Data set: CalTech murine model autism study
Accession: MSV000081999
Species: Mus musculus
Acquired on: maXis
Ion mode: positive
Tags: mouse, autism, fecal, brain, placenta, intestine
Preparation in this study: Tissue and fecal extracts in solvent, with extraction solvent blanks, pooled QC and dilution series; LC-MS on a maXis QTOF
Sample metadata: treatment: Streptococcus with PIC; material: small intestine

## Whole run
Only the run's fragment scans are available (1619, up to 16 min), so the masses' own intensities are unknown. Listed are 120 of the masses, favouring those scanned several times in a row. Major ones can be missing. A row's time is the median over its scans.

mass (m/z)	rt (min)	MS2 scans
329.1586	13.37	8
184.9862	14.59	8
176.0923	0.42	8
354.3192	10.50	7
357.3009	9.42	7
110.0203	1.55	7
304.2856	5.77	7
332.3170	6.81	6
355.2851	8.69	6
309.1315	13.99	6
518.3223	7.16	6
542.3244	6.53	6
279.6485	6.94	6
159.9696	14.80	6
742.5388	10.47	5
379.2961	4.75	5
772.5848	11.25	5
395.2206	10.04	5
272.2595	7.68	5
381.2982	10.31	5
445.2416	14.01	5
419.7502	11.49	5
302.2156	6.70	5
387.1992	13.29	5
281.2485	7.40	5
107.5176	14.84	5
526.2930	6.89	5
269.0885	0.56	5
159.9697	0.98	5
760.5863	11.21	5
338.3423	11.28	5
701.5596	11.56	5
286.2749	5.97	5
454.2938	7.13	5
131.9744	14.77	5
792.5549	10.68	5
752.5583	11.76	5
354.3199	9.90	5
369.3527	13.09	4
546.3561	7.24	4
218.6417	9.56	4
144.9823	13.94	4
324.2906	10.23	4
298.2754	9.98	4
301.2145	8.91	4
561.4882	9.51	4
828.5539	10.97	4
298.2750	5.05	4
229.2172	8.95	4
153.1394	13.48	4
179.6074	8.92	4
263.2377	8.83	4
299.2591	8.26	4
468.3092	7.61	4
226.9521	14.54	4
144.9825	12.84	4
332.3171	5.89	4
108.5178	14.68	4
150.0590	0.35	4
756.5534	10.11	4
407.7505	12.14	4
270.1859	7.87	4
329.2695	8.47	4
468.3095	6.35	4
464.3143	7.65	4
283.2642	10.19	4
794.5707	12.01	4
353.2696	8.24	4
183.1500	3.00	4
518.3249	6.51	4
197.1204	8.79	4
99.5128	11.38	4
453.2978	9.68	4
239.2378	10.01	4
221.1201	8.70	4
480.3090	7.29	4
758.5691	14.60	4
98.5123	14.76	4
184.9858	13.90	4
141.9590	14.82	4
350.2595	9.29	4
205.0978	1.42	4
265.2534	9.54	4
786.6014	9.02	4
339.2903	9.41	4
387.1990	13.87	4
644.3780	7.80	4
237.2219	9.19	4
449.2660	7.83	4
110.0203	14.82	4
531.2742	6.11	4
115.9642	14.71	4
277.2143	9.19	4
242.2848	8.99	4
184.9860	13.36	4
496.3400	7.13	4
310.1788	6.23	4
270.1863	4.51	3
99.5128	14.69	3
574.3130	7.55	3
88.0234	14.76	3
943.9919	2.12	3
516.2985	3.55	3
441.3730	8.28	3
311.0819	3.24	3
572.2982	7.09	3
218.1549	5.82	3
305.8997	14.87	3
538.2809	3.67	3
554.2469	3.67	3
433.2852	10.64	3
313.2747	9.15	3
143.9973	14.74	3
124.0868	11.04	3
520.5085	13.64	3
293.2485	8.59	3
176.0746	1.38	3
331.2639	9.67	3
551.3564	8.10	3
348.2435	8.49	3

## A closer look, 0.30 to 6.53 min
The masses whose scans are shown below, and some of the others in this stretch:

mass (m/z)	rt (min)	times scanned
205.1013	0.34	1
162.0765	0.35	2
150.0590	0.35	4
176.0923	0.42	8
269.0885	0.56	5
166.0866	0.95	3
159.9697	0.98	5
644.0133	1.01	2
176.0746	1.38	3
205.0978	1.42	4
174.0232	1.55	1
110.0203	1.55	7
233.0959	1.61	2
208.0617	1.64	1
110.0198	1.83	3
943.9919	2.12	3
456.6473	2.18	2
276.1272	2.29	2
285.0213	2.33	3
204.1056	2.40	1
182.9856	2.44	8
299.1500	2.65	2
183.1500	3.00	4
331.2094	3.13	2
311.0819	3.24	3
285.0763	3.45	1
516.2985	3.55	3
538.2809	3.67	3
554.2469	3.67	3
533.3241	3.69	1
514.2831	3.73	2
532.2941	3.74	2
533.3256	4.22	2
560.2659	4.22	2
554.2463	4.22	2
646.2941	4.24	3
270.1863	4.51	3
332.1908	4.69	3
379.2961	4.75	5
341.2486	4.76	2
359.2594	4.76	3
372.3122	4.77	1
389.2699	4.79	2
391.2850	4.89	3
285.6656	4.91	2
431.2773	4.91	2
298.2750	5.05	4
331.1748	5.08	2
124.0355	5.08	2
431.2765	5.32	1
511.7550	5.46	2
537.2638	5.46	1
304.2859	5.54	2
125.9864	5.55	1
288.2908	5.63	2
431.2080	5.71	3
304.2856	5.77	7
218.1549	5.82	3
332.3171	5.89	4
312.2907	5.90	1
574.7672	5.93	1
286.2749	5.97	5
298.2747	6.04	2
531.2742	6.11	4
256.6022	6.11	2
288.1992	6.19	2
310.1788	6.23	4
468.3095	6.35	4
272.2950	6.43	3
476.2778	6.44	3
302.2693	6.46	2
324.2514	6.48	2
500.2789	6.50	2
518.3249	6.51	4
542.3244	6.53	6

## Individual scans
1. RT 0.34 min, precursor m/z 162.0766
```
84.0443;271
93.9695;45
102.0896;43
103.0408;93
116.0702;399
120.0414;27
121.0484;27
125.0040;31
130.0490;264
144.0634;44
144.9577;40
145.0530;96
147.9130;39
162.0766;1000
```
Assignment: Likely Glutamic acid gamma methyl ester, COC(=O)CCC(N)C(=O)O (C6H11NO4, [M+H]+). Likely class: Carboxylic acids and derivatives. This scan alone may not settle the call.
Candidates for C6H11NO4 [M+H]+, with the chance of each:
  Glutamic acid gamma methyl ester, COC(=O)CCC(N)C(=O)O: 0.80
  none of these: 0.20
Peak formulas, by exact mass:
  162.0766: precursor
  116.0702: C5H10NO2+ (CH2O2 lost)
  84.0443: C4H6NO+ (C2H6O3 lost)

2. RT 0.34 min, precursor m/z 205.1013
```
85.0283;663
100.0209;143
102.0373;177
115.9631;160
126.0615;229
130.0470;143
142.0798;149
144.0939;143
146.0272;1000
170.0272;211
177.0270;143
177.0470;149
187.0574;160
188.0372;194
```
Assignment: Precursor loses C3H9N to 146.0272. Small ions: 85.0283 C4H5O2+. No confident formula. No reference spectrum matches.

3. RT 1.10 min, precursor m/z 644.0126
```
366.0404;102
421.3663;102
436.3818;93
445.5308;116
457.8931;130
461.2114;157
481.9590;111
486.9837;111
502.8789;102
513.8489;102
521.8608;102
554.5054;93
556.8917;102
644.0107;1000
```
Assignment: Likely inorganic or metal-containing ion.

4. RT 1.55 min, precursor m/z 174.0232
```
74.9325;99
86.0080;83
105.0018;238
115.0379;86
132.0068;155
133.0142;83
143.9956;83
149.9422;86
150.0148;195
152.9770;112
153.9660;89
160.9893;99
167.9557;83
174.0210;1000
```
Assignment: Tentative composition C6H8NO3S+. The call may need more than this one scan.

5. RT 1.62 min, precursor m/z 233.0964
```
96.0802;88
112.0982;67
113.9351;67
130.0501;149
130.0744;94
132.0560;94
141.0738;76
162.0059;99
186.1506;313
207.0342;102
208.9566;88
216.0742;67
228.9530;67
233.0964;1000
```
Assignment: Tentative composition C9H17N2O3S+. This scan alone may not settle the call.

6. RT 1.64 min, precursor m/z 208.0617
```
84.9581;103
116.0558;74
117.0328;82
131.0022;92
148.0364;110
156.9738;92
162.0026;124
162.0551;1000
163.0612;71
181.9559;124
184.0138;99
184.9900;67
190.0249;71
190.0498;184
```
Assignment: Tentative composition C10H10NO4+.
Candidates for C10H9NO4 [M+H]+, with the chance of each:
  2-(6-hydroxy-2-oxo-1,3-dihydroindol-3-yl)acetic acid, O=C(O)CC1C(=O)Nc2cc(O)ccc21: 0.08
  2-(5-hydroxy-2-oxo-1,3-dihydroindol-3-yl)acetic acid, O=C(O)CC1C(=O)Nc2ccc(O)cc21 (in silico): 0.05
  none of these: 0.87
Peak formulas, by exact mass:
  190.0498: C10H8NO3+ (H2O lost)
  162.0551: C9H8NO2+ (CH2O2 lost)
  117.0328: C8H5O+ (C2H5NO3 lost)

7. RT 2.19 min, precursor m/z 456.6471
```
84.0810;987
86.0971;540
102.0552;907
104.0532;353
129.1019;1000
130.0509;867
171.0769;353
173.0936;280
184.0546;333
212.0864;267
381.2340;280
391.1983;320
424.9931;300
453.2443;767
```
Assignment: Small ions: 171.0769 C7H11N2O3+, 130.0509 C5H8NO3+, 102.0552 C4H8NO2+, 86.0971 C5H12N+, 84.0810 C5H10N+. Possible markers: 86.0971 (leucine or isoleucine immonium), 84.0810 (lysine or pipecolate immonium). No confident formula. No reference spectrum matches.

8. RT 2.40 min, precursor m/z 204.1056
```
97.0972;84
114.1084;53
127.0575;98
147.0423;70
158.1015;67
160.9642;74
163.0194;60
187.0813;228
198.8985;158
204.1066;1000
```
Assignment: The ion is C9H18NO2S+. This scan alone may not settle the call.

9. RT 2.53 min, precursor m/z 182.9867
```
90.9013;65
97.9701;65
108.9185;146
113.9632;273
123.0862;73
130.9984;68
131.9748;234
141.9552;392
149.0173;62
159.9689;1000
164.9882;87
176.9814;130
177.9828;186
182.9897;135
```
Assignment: Likely inorganic or metal-containing ion.

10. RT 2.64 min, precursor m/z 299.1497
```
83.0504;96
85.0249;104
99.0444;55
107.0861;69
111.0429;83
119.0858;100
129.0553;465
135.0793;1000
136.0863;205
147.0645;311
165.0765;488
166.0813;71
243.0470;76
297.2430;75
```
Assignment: Small ions: 129.0553 C6H9O3+, 119.0858 C9H11+, 107.0861 C8H11+, 99.0444 C5H7O2+. No confident formula. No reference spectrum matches.

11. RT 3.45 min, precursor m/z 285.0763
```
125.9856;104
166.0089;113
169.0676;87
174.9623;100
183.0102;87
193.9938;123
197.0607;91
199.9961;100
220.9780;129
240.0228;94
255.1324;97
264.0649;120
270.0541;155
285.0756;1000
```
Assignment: The ion is C16H13O5+.

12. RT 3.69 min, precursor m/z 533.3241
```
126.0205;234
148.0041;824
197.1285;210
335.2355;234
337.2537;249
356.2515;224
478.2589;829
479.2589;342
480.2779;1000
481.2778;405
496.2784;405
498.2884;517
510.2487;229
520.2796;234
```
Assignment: Tentative composition C26H49N2O7S+. This scan alone may not settle the call.

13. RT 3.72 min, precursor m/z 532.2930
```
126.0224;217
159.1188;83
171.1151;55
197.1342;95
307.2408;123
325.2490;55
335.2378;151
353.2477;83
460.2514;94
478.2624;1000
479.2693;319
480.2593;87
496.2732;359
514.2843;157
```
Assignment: Tentatively CC(CC(O)C(=O)NCCS(=O)(=O)O)C1CCC2C3C(O)CC4CC(O)CCC4(C)C3CC(O)C12C or a related isomer (C26H45NO8S, [M+H]+). Likely class: Steroids and steroid derivatives.
Candidates for C26H45NO8S [M+H]+, with the chance of each:
  CC(CC(O)C(=O)NCCS(=O)(=O)O)C1CCC2C3C(O)CC4CC(O)CCC4(C)C3CC(O)C12C: 0.16
  CC(CC(O)C(=O)NCCS(=O)(=O)O)C1CC(O)C2C3C(O)CC4CC(O)CCC4(C)C3CCC12C: 0.03
  none of these: 0.81
Peak formulas, by exact mass:
  514.2843: C26H44NO7S+ (H2O lost)
  496.2732: C26H42NO6S+ (2 H2O lost)
  479.2693: C23H43O8S+ (C3H3N lost)
  478.2624: C26H40NO5S+ (3 H2O lost)
  460.2514: C26H38NO4S+
  353.2477: C24H33O2+
  335.2378: C24H31O+
  126.0224: C2H8NO3S+

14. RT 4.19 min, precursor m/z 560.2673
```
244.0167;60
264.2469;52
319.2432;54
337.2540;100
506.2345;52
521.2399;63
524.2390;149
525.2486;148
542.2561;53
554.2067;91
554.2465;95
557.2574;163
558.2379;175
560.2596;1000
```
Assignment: Precursor loses H2O to 542.2561, 3 H2O to 506.2345. No confident formula. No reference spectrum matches.

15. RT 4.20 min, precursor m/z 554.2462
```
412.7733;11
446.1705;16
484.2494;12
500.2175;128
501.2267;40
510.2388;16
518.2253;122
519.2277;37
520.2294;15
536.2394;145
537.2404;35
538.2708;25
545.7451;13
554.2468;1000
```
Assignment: Precursor loses 2 H2O to 518.2253. Candidate ion formulas, none certain: C30H34F2N3O5+ 0.17. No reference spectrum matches.

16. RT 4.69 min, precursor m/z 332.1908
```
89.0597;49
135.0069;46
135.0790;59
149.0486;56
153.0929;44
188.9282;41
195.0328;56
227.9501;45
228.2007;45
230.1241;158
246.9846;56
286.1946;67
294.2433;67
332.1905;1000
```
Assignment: Small ions: 89.0597 C4H9O2+. Possible markers: 89.0597 (polyethylene glycol unit). No confident formula. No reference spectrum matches.

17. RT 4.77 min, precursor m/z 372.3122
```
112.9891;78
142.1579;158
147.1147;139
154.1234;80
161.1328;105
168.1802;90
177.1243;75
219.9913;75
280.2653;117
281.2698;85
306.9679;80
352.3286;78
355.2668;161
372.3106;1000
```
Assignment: Tentative composition C21H42NO4+. This scan alone may not settle the call.

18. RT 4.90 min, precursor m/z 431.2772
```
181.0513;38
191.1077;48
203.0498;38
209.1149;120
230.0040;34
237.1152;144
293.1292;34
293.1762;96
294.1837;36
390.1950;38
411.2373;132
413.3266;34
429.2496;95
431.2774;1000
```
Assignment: The ion is C24H40NaO5+. This scan alone may not settle the call.

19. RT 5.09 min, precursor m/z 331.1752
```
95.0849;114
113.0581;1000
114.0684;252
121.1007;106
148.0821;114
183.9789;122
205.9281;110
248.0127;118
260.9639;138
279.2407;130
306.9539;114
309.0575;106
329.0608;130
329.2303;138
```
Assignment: Small ions: 121.1007 C9H13+, 95.0849 C7H11+. No confident formula. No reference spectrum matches.

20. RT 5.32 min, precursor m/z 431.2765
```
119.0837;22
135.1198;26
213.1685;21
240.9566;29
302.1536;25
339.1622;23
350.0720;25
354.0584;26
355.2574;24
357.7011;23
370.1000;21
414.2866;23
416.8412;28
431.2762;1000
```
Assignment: Tentative composition C24H40NaO5+. This scan alone may not settle the call.

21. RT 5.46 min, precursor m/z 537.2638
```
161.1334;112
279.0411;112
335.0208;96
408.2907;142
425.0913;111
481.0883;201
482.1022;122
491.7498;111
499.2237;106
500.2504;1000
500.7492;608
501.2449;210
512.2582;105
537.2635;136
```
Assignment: Precursor loses 2 H2O to 501.2449. Small ions: 161.1334 C12H17+. No confident formula. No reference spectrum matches.

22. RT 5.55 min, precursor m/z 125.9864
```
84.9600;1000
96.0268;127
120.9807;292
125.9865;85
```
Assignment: Likely inorganic or metal-containing ion. This scan alone may not settle the call.

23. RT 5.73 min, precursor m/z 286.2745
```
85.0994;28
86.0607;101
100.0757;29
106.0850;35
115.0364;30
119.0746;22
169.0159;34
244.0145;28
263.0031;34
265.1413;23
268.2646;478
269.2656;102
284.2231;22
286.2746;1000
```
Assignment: Likely formula C17H35NO2 ([M+H]+, ion C17H36NO2+).
Peak formulas, by exact mass:
  286.2746: precursor
  268.2646: C17H34NO+ (H2O lost)
  100.0757: C5H10NO+
  86.0607: C4H8NO+

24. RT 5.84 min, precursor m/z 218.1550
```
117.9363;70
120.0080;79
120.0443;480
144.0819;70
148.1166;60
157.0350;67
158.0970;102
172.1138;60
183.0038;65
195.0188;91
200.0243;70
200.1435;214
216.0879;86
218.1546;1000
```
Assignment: Likely formula C14H19NO ([M+H]+, ion C14H20NO+).

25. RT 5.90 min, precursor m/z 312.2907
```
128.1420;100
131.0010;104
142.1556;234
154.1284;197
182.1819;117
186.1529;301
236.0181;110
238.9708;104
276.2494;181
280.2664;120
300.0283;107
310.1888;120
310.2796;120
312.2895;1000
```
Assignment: Tentative composition C19H38NO2+. Much of the strong signal is not assigned to this ion.

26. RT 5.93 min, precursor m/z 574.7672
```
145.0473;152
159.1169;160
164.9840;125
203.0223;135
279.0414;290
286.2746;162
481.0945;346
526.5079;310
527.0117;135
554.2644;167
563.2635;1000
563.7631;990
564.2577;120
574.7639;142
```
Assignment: Small ions: 159.1169 C12H15+. No confident formula. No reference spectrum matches.

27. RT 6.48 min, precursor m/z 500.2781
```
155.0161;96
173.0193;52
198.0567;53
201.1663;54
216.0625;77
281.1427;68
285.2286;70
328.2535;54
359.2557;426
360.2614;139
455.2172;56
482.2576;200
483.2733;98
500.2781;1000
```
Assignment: Tentative composition C25H43NO7P+. This scan alone may not settle the call.

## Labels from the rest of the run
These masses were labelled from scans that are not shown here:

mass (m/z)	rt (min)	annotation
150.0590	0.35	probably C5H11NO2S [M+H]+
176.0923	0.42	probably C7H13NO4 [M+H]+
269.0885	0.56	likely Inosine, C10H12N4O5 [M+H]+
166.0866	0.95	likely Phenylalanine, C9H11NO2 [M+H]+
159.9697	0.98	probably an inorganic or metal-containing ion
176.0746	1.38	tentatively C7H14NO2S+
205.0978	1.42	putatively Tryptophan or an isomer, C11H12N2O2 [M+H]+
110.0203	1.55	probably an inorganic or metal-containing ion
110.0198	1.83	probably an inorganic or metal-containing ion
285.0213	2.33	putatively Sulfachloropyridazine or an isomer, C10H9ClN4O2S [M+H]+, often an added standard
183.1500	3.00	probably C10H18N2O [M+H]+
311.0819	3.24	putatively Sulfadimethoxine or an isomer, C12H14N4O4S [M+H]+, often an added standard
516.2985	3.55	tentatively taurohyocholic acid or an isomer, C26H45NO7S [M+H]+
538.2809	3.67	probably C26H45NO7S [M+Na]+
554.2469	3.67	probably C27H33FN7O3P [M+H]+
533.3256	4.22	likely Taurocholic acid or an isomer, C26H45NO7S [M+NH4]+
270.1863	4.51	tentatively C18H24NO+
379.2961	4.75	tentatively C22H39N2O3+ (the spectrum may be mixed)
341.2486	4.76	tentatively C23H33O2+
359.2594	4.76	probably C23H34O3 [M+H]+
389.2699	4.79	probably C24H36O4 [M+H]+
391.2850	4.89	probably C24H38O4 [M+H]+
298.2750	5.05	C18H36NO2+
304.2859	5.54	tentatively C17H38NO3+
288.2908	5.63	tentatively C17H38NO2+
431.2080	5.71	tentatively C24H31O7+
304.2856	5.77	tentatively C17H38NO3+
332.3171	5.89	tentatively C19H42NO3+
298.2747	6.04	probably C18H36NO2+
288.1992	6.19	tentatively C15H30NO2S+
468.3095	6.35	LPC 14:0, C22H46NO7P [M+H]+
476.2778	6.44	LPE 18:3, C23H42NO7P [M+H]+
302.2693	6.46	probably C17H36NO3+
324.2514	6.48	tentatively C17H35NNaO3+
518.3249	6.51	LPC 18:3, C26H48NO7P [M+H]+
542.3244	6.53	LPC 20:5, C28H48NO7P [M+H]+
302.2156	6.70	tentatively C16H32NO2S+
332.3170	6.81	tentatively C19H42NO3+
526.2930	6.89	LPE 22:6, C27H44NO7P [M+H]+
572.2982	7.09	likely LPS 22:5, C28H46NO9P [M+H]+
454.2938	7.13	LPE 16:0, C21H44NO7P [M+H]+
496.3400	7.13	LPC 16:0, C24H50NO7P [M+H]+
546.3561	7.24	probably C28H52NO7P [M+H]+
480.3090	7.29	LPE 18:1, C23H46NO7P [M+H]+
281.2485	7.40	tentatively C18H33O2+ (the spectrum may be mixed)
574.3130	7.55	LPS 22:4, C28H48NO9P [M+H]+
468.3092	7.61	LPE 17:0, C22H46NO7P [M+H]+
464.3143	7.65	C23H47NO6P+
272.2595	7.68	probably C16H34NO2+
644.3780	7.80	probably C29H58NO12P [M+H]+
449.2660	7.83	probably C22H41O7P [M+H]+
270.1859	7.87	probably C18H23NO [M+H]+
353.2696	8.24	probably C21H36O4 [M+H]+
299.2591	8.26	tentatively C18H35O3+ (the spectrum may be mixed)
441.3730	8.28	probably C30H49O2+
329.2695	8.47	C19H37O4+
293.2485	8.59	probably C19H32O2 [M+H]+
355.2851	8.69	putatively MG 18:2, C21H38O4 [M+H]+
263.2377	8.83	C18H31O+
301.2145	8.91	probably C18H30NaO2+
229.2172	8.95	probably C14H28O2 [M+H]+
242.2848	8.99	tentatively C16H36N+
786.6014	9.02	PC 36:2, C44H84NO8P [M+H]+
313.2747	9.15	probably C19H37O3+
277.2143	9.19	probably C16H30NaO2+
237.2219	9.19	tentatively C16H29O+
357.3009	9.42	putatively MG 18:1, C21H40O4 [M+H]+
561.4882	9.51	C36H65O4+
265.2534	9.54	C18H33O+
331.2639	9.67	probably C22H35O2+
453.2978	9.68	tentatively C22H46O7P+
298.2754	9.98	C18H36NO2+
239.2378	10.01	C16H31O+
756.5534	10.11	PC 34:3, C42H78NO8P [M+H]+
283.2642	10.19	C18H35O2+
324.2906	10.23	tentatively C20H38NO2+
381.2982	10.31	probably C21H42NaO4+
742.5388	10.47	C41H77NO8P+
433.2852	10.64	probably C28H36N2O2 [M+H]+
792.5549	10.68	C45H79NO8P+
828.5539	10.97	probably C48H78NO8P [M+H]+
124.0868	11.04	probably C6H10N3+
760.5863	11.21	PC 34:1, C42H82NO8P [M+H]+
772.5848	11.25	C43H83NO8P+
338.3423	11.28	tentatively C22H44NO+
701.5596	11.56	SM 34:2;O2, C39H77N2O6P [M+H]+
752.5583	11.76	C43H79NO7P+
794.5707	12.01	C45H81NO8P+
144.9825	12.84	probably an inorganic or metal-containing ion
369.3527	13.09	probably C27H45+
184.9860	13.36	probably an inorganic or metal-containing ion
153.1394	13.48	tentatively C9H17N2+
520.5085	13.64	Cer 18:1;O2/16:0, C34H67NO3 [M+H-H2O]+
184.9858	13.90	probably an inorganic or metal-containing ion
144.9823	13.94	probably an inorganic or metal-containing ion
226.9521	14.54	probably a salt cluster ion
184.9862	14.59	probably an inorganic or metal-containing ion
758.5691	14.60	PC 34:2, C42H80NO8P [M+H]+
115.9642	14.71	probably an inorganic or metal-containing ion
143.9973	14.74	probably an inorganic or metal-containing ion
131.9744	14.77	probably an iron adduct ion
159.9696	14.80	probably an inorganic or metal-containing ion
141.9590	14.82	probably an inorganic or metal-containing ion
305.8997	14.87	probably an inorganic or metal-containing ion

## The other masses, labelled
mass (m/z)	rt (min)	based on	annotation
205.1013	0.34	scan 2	unknown
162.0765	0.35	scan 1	likely Glutamic acid gamma methyl ester, C6H11NO4 [M+H]+
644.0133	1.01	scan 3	probably an inorganic or metal-containing ion
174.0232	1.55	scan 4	tentatively C6H8NO3S+
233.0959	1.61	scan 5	tentatively C9H17N2O3S+
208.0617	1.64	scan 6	tentatively C10H10NO4+
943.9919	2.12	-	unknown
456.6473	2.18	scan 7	unknown
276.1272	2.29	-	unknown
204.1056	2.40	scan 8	probably C9H18NO2S+
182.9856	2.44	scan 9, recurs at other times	probably an inorganic or metal-containing ion (perhaps background, or a peak's tail)
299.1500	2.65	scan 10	unknown
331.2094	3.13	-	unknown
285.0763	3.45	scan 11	probably C16H13O5+
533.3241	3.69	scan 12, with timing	probably [M+NH4]+ of the molecule that gives 538.2809 (C26H45NO7S)
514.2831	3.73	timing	probably [M+H-H2O]+ of the molecule that gives 532.2941 (C26H45NO8S)
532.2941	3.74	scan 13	tentatively CC(CC(O)C(=O)NCCS(=O)(=O)O)C1CCC2C3C(O)CC4CC(O)CCC4(C)C3CC(O)C12C or an isomer, C26H45NO8S [M+H]+
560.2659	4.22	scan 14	unknown
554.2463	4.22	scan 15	unknown
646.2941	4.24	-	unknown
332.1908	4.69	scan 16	unknown
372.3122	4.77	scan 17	tentatively C21H42NO4+
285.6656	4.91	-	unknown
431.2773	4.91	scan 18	probably C24H40NaO5+
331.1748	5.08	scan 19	unknown
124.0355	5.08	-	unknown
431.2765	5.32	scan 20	tentatively C24H40NaO5+
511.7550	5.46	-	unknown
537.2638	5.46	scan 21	unknown
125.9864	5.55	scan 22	probably an inorganic or metal-containing ion
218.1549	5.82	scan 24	probably C14H19NO [M+H]+
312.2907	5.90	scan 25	tentatively C19H38NO2+ (the spectrum may be mixed)
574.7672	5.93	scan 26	unknown
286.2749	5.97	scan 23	probably C17H35NO2 [M+H]+
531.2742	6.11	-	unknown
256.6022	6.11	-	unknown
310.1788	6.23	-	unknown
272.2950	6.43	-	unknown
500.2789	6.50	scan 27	tentatively C25H43NO7P+
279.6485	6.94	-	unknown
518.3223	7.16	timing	probably [M+Na]+ of the molecule that gives 496.3400 (LPC 16:0)
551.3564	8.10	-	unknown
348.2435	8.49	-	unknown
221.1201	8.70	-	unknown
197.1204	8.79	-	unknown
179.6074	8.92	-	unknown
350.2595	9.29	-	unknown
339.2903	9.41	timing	probably [M+H-H2O]+ of the molecule that gives 357.3009 (putatively MG 18:1)
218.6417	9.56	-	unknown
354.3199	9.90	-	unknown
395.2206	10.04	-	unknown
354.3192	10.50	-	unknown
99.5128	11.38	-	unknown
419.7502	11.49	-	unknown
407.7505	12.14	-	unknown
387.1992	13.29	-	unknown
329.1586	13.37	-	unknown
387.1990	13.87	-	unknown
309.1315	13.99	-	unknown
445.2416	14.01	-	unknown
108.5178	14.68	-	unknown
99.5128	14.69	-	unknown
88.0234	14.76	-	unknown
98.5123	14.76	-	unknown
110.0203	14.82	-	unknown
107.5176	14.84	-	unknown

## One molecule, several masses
- At 3.67 min, 2 masses probably come from one molecule, C26H45NO7S: 538.2809 [M+Na]+ and 533.3241 [M+NH4]+.
- At 3.74 min, 2 masses probably come from one molecule, tentatively CC(CC(O)C(=O)NCCS(=O)(=O)O)C1CCC2C3C(O)CC4CC(O)CCC4(C)C3CC(O)C12C or an isomer (C26H45NO8S): 532.2941 [M+H]+ and 514.2831 [M+H-H2O]+.
- At 7.13 min, 2 masses probably come from one molecule, LPC 16:0 (C24H50NO7P): 496.3400 [M+H]+ and 518.3223 [M+Na]+.
- At 9.42 min, 2 masses probably come from one molecule, putatively MG 18:1 (C21H40O4): 357.3009 [M+H]+ and 339.2903 [M+H-H2O]+.